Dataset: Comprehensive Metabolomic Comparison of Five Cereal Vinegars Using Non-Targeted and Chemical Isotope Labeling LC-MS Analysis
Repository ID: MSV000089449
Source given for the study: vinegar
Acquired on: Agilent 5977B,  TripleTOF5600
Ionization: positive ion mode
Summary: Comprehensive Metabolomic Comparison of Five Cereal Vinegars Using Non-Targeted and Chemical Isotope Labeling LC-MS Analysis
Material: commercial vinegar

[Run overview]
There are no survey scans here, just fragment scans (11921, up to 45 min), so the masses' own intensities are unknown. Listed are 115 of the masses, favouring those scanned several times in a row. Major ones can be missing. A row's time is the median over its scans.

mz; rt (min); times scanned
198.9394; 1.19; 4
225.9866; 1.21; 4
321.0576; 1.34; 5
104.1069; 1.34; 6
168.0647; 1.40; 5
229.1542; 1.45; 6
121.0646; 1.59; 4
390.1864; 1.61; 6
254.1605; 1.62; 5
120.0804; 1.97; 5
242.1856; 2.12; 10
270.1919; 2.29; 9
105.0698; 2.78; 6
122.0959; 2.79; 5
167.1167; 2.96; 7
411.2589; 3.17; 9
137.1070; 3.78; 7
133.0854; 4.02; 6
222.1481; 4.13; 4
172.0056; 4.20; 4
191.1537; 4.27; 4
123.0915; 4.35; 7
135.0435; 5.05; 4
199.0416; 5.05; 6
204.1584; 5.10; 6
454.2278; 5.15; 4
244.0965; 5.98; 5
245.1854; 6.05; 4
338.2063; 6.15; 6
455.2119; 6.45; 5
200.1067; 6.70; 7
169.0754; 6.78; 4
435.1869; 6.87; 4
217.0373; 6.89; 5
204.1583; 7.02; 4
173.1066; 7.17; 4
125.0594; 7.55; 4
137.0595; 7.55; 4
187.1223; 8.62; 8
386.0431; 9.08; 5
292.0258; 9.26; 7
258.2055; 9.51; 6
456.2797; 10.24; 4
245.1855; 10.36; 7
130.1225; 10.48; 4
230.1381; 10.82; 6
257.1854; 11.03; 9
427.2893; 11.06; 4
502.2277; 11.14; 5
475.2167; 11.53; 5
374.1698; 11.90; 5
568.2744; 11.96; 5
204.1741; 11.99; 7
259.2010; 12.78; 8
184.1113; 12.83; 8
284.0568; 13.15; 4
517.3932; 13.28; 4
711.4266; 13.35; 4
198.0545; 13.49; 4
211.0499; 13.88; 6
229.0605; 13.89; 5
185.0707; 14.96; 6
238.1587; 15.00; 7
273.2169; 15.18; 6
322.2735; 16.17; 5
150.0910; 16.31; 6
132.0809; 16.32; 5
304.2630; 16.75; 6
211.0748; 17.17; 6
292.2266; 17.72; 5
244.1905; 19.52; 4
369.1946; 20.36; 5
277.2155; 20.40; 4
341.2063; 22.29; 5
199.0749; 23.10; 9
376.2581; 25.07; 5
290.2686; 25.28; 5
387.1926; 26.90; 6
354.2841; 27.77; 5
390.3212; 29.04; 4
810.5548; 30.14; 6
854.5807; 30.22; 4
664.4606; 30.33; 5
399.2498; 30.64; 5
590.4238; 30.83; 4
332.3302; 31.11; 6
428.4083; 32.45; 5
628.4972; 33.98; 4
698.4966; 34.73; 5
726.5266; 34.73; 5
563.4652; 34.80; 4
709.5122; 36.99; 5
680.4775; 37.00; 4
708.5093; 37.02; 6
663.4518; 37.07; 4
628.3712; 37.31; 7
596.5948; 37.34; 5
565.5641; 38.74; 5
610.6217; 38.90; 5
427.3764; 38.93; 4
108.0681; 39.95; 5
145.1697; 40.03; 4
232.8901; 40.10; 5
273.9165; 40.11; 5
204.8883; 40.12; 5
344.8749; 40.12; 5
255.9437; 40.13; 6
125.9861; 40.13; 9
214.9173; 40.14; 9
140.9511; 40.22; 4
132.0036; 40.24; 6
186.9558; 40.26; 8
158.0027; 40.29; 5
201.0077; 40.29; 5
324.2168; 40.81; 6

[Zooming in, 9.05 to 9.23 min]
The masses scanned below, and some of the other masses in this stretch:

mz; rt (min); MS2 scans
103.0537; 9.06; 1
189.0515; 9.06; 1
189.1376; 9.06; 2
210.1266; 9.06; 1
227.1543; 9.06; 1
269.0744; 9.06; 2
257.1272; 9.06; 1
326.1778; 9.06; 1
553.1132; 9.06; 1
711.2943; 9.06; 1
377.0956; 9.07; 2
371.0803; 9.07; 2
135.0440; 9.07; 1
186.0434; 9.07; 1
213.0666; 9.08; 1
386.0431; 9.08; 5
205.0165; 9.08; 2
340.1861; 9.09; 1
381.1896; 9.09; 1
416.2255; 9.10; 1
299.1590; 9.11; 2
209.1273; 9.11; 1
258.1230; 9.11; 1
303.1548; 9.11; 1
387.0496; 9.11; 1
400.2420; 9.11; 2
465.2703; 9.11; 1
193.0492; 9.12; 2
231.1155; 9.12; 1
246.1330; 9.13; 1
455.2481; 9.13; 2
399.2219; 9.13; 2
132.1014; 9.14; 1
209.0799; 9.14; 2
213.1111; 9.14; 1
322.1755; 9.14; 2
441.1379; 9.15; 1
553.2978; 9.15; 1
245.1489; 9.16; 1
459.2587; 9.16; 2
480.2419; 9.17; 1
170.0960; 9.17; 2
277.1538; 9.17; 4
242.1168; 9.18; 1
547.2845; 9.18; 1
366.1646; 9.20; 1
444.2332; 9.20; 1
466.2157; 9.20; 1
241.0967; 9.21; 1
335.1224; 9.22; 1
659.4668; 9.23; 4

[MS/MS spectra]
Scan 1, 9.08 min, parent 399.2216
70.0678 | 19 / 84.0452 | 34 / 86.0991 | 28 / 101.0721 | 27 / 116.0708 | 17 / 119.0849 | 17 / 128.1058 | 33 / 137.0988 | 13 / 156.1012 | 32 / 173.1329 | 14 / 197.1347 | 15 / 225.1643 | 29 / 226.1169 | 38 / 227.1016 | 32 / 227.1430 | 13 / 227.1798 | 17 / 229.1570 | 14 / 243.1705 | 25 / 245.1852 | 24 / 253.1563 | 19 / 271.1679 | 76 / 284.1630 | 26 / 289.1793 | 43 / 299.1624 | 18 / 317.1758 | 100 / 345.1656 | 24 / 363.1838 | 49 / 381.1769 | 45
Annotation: Tentative composition C18H31N4O6+. This spectrum alone may not be enough to confirm it. (p = 0.57).
Peak assignments:
84.0452 C4H6NO+
101.0721 C4H9N2O+
116.0708 C5H10NO2+
119.0849 C9H11+
156.1012 C8H14NO2+
173.1329 C13H17+
227.1016 C10H15N2O4+
227.1430 C16H19O+
229.1570 C14H19N3+•
243.1705 C12H23N2O3+
245.1852 C12H25N2O3+
253.1563 C13H21N2O3+
271.1679 C16H21N3O+•
289.1793 C16H23N3O2+•
317.1758 C17H23N3O3+•

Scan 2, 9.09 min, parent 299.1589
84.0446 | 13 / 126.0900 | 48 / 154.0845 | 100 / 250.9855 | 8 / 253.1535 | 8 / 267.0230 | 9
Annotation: Tentative composition C14H23N2O5+. This spectrum alone may not be enough to confirm it. Some main peaks are unassigned, so the spectrum may be mixed.

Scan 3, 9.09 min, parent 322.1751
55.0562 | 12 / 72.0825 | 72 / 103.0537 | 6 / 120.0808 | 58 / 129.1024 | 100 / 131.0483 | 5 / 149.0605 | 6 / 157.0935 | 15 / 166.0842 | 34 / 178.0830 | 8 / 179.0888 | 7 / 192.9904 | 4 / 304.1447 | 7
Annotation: [M+H]+ of C16H23N3O4; a weak lead is Phe-Gly-Val, CC(C)C(NC(=O)CNC(=O)C(N)Cc1ccccc1)C(=O)O or something close to it. (p = 0.51). Class: Polypeptides. This scan alone may not settle the call.
Peak assignments:
103.0537 C8H7+
120.0808 C8H10N+
129.1024 C6H13N2O+
131.0483 C9H7O+
149.0605 C9H9O2+
178.0830 C5H12N3O4+

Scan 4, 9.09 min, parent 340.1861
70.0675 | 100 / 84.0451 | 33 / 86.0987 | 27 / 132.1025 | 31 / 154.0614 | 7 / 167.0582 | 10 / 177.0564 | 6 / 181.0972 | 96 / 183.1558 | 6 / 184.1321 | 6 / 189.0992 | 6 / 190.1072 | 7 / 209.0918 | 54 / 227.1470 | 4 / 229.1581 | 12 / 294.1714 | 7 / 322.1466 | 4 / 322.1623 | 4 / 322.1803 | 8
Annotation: Composition C16H26N3O5+; not identified further. (p = 1.00).
Peak assignments:
84.0451 C4H6NO+
132.1025 C6H14NO2+
154.0614 C6H8N3O2+
181.0972 C9H13N2O2+
184.1321 C10H18NO2+
190.1072 C8H16NO4+
209.0918 C10H13N2O3+
229.1581 C14H19N3+•

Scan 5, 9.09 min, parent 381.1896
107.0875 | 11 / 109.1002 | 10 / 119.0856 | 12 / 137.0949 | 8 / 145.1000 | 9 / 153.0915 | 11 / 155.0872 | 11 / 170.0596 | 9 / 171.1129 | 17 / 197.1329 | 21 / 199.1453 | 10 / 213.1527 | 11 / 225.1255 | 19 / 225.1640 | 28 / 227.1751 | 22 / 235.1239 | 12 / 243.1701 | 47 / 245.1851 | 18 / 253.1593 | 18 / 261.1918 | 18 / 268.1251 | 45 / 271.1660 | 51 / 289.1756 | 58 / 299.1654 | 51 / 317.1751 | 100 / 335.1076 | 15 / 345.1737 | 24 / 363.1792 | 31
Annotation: Tentative composition C20H29O7+. This scan alone may not settle the call.

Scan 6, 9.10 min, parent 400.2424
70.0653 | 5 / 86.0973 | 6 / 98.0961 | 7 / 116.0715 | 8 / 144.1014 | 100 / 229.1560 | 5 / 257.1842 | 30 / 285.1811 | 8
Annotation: C19H34N3O6+; most likely C19H33N3O6 as [M+H]+. No structure assigned. (p = 0.97). Class: Carboxylic acids and derivatives.
Peak assignments:
70.0653 C4H8N+
86.0973 C5H12N+
98.0961 C6H12N+
116.0715 C5H10NO2+
144.1014 C7H14NO2+
229.1560 C11H21N2O3+
285.1811 C14H25N2O4+

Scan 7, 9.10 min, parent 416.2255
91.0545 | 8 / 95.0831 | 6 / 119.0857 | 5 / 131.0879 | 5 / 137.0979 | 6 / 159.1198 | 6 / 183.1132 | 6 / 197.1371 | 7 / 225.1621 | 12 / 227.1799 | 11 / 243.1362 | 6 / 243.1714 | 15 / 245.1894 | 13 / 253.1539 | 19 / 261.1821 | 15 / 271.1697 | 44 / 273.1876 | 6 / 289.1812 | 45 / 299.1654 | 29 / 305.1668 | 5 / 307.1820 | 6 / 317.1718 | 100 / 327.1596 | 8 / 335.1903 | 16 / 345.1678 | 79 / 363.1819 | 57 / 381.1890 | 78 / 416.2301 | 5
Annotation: C20H34NO8+; most likely C20H30O8 as [M+NH4]+. No structure assigned. (p = 0.96).
Peak assignments:
91.0545 C7H7+
119.0857 C9H11+
227.1799 C17H23+
245.1894 C17H25O+
271.1697 C18H23O2+
289.1812 C18H25O3+
299.1654 C19H23O3+
327.1596 C20H23O4+
345.1678 C20H25O5+
363.1819 C20H27O6+ loss of 2 H2O + NH3
381.1890 C20H29O7+ loss of H2O + NH3
416.2301 C20H34NO8+ (precursor)

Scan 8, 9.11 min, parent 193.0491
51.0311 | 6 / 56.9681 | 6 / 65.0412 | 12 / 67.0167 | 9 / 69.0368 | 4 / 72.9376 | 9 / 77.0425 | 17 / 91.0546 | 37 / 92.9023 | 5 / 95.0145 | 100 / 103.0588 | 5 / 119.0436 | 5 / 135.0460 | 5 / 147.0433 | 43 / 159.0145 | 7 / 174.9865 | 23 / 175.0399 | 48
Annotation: Tentative composition C10H9O4+. This spectrum alone may not be enough to confirm it. Some main peaks are unassigned, so the spectrum may be mixed.

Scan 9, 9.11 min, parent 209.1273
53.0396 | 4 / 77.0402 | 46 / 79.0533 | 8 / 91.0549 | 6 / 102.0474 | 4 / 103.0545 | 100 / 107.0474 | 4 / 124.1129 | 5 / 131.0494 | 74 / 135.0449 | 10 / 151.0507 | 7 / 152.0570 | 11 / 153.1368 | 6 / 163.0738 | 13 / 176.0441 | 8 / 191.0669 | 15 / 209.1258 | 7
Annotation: Tentative composition C11H17N2O2+. (p = 0.63).
Peak assignments:
53.0396 C4H5+
79.0533 C6H7+
91.0549 C7H7+
103.0545 C8H7+
124.1129 C8H14N+ loss of C3H3NO2
131.0494 C9H7O+
135.0449 C8H7O2+ loss of C3H10N2
151.0507 C7H7N2O2+ loss of C4H10
152.0570 C7H8N2O2+•

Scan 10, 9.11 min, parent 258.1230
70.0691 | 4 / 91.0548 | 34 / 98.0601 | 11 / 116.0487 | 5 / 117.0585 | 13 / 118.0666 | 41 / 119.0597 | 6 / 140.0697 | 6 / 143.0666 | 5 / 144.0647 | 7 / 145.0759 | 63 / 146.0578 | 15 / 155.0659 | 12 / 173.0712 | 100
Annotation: C14H16N3O2+; most likely C14H15N3O2 as [M+H]+. No structure assigned. (p = 0.95).
Peak assignments:
91.0548 C7H7+
98.0601 C5H8NO+
116.0487 C8H6N+
117.0585 C8H7N+•
119.0597 C7H7N2+
140.0697 C7H10NO2+
145.0759 C9H9N2+
173.0712 C10H9N2O+ loss of C4H7NO

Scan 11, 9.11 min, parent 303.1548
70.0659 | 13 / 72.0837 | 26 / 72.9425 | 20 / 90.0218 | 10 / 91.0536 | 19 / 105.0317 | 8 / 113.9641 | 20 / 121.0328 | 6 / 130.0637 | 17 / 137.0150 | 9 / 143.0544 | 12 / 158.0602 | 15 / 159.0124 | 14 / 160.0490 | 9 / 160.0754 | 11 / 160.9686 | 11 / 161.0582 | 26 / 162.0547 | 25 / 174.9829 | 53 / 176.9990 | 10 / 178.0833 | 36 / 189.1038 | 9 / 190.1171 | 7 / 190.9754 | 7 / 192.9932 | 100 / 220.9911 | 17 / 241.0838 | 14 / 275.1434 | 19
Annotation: Fragments with one fitting formula: 91.0536 C7H7+, 70.0659 C4H8N+. Often a marker: 91.0536 (benzyl or tropylium); isomers are possible.

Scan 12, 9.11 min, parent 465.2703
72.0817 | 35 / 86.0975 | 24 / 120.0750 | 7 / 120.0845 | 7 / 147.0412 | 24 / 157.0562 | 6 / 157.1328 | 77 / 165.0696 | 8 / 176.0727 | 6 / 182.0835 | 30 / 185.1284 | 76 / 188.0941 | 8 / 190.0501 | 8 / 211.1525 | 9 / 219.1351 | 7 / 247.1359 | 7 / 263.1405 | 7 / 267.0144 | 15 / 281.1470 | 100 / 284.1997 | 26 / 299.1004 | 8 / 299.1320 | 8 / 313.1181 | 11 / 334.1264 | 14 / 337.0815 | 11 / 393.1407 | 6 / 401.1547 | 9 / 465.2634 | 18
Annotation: C23H37N4O6+; most likely C23H36N4O6 as [M+H]+. No structure assigned. (p = 0.95). Class: Polypeptides.
Peak assignments:
72.0817 C4H10N+
86.0975 C5H12N+
147.0412 C4H7N2O4+
157.1328 C8H17N2O+
165.0696 C13H9+
182.0835 C12H10N2+•
185.1284 C9H17N2O2+
190.0501 C10H8NO3+
219.1351 C9H19N2O4+
263.1405 C14H19N2O3+
281.1470 C9H21N4O6+
299.1004 C11H15N4O6+

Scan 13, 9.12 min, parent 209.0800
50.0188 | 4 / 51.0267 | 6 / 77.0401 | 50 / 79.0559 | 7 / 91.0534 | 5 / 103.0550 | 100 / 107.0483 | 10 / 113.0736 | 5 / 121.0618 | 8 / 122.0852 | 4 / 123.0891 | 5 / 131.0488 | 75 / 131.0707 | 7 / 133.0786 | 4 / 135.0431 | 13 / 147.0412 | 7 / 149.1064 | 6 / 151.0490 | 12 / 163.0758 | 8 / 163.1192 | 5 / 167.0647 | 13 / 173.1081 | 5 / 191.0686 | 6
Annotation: C11H13O4+; most likely C11H12O4 as [M+H]+. No structure assigned. (p = 0.85).
Peak assignments:
91.0534 C7H7+
103.0550 C8H7+
107.0483 C7H7O+
131.0488 C9H7O+ loss of C2H6O3
135.0431 C8H7O2+ loss of C3H6O2
163.0758 C10H11O2+ loss of CH2O2

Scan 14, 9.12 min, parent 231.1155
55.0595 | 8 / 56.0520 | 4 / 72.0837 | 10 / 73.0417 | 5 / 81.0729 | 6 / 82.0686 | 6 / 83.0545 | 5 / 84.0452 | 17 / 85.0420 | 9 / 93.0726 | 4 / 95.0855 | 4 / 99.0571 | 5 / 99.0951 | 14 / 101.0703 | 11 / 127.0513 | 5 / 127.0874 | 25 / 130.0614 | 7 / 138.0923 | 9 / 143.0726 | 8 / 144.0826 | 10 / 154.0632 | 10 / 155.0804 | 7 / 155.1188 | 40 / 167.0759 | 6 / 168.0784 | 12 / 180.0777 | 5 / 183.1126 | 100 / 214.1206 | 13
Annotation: C10H19N2O2S+; most likely C10H18N2O2S as [M+H]+. No structure assigned. (p = 0.98).
Peak assignments:
84.0452 C4H6NO+
95.0855 C7H11+
101.0703 C4H9N2O+
127.0513 C5H7N2O2+
127.0874 C6H11N2O+
138.0923 C8H12NO+ loss of C2H7NOS
155.1188 C8H15N2O+ loss of C2H4OS
183.1126 C9H15N2O2+ loss of CH4S

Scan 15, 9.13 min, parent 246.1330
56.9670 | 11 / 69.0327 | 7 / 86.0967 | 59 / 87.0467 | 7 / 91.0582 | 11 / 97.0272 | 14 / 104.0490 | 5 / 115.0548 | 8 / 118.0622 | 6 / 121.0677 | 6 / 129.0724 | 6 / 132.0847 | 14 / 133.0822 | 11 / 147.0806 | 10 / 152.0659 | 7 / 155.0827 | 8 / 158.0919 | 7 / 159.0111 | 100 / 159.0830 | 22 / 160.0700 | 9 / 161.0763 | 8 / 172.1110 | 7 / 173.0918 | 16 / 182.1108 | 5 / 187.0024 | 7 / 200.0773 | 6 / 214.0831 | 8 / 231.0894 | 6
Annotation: Tentative composition C11H20NO5+. This spectrum alone may not be enough to confirm it. Some main peaks are unassigned, so the spectrum may be mixed.

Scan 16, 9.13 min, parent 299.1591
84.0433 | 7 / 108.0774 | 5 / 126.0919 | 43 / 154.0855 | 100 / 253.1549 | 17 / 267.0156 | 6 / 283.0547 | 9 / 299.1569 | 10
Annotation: Composition C14H23N2O5+; not identified further. (p = 1.00). Class: Carboxylic acids and derivatives.
Peak assignments:
84.0433 C4H6NO+
126.0919 C7H12NO+
154.0855 C8H12NO2+
253.1549 C13H21N2O3+ loss of CH2O2
299.1569 C14H23N2O5+ (precursor)

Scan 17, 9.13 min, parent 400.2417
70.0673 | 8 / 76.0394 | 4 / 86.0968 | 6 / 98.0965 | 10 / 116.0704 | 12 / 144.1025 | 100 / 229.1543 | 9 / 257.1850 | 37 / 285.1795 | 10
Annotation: C19H34N3O6+; most likely C19H33N3O6 as [M+H]+. No structure assigned. (p = 0.98). Class: Carboxylic acids and derivatives.
Peak assignments:
76.0394 C2H6NO2+
86.0968 C5H12N+
98.0965 C6H12N+
116.0704 C5H10NO2+
144.1025 C7H14NO2+
229.1543 C11H21N2O3+
257.1850 C13H25N2O3+
285.1795 C14H25N2O4+

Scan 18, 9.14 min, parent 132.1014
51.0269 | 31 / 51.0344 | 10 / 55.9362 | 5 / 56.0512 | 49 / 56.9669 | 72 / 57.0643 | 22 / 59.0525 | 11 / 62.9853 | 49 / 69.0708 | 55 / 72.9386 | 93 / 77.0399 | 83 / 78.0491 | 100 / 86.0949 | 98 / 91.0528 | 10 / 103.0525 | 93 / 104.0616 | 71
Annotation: Composition C6H14NO2+; not identified further. Some main peaks are unassigned, so the spectrum may be mixed.

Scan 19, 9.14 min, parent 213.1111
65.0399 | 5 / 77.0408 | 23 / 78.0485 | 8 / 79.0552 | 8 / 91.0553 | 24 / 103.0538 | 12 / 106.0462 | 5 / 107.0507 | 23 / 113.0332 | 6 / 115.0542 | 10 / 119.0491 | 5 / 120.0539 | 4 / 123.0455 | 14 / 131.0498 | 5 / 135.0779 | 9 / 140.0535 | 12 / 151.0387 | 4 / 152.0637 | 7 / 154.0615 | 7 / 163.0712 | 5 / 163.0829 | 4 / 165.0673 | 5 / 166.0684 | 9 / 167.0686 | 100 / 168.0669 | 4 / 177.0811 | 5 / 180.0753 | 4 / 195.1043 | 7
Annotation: Tentative composition C11H17O4+. This scan alone may not settle the call.

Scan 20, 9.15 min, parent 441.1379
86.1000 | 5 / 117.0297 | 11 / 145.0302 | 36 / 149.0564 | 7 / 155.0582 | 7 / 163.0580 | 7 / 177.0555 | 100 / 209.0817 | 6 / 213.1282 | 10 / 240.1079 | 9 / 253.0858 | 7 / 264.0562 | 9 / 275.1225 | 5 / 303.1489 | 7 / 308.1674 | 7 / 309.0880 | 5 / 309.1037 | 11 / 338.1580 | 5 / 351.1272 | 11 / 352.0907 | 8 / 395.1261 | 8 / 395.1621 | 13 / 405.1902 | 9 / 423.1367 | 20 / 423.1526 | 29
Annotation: C20H25O11+; most likely C20H24O11 as [M+H]+. No structure assigned.

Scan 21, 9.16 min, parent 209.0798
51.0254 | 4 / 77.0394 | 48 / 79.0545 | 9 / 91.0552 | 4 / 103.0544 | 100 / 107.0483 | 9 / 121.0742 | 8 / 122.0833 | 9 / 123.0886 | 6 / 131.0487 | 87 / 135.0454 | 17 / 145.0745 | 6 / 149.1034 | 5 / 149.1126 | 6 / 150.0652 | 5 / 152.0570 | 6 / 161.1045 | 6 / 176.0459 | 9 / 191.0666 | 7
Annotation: C11H13O4+; most likely C11H12O4 as [M+H]+. No structure assigned. (p = 0.91).
Peak assignments:
77.0394 C6H5+
79.0545 C6H7+
91.0552 C7H7+
103.0544 C8H7+
107.0483 C7H7O+
131.0487 C9H7O+ loss of C2H6O3

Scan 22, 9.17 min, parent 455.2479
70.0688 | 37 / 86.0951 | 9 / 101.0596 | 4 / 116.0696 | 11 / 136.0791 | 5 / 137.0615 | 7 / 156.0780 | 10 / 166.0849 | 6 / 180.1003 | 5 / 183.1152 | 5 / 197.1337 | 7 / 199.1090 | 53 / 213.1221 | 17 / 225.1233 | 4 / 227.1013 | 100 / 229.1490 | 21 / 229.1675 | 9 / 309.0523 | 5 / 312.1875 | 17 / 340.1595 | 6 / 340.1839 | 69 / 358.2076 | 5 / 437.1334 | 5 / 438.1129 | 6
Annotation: C21H35N4O7+; most likely C21H34N4O7 as [M+H]+. No structure assigned. (p = 0.96). Class: Polypeptides.
Structure candidates for C21H34N4O7 [M+H]+, most likely first:
0.07 CCC(C)C(NC(=O)C(CCC(=O)O)NC(=O)C1CCCN1)C(=O)N1CCCC1C(=O)O (in silico)
0.04 CC(C)CC(NC(=O)C(CCC(=O)O)NC(=O)C1CCCN1)C(=O)N1CCCC1C(=O)O (in silico)
0.89 none of these
Peak assignments:
101.0596 C5H9O2+
197.1337 C15H17+
199.1090 C9H15N2O3+
213.1221 C10H17N2O3+
225.1233 C11H17N2O3+
227.1013 C10H15N2O4+

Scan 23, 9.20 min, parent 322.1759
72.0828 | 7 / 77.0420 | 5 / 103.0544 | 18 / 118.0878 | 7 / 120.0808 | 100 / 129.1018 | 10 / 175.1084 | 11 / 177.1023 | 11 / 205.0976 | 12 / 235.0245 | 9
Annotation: [M+H]+ of C16H23N3O4; a weak lead is Phe-Gly-Val, CC(C)C(NC(=O)CNC(=O)C(N)Cc1ccccc1)C(=O)O or something close to it. (p = 0.56). Class: Polypeptides.
Peak assignments:
103.0544 C8H7+
120.0808 C8H10N+
129.1018 C6H13N2O+
175.1084 C7H15N2O3+
177.1023 C10H13N2O+
205.0976 C11H13N2O2+

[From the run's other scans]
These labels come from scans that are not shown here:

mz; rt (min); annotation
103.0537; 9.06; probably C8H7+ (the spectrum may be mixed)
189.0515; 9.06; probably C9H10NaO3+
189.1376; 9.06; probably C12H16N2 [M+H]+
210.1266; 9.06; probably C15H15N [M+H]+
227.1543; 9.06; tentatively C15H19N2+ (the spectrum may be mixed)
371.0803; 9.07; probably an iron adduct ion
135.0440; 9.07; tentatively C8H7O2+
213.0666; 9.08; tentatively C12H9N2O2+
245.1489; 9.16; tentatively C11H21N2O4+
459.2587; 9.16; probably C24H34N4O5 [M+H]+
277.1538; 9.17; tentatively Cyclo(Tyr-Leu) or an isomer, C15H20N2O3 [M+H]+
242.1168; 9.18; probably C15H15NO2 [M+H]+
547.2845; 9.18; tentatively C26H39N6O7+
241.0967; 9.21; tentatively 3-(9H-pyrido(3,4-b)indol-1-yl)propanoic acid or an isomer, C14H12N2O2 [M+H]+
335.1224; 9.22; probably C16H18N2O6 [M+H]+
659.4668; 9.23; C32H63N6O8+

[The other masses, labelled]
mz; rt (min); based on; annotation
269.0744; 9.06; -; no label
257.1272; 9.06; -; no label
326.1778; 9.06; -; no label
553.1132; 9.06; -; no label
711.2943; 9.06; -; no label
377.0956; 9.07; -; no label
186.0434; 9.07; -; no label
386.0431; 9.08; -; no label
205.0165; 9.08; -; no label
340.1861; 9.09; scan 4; C16H26N3O5+
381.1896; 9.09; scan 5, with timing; probably [M+H-H2O]+ of the molecule that gives 416.2255 (C20H30O8)
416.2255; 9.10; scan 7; probably C20H30O8 [M+NH4]+
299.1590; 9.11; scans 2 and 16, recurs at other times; tentatively C14H23N2O5+ (the spectrum may be mixed) (perhaps background, or a peak's tail)
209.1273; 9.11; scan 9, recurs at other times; tentatively C11H17N2O2+ (perhaps background, or a peak's tail)
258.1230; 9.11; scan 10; probably C14H15N3O2 [M+H]+
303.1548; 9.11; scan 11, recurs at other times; no label (perhaps background, or a peak's tail)
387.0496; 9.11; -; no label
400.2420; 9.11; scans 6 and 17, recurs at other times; probably C19H33N3O6 [M+H]+ (perhaps background, or a peak's tail)
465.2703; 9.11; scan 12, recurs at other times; probably C23H36N4O6 [M+H]+ (perhaps background, or a peak's tail)
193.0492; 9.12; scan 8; tentatively C10H9O4+ (the spectrum may be mixed)
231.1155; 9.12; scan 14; probably C10H18N2O2S [M+H]+
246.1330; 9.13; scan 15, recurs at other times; tentatively C11H20NO5+ (the spectrum may be mixed) (perhaps background, or a peak's tail)
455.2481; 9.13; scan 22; probably C21H34N4O7 [M+H]+
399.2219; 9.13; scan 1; tentatively C18H31N4O6+
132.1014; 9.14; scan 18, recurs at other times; probably C6H14NO2+ (the spectrum may be mixed) (perhaps background, or a peak's tail)
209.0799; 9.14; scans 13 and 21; probably C11H12O4 [M+H]+
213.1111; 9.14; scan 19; tentatively C11H17O4+
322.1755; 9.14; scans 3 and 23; tentatively Phe-Gly-Val or an isomer, C16H23N3O4 [M+H]+
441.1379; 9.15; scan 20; probably C20H24O11 [M+H]+
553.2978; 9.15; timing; probably [2M+H]+ of the molecule that gives 277.1538 (tentatively Cyclo(Tyr-Leu) or an isomer)
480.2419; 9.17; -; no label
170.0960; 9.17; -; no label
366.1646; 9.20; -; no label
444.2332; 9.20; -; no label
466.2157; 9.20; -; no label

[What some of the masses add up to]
- At 9.10 min, 2 masses probably come from one molecule, C20H30O8: 416.2255 [M+NH4]+ and 381.1896 [M+H-H2O]+.
- At 9.17 min, 2 masses probably come from one molecule, tentatively Cyclo(Tyr-Leu) or an isomer (C15H20N2O3): 277.1538 [M+H]+ and 553.2978 [2M+H]+.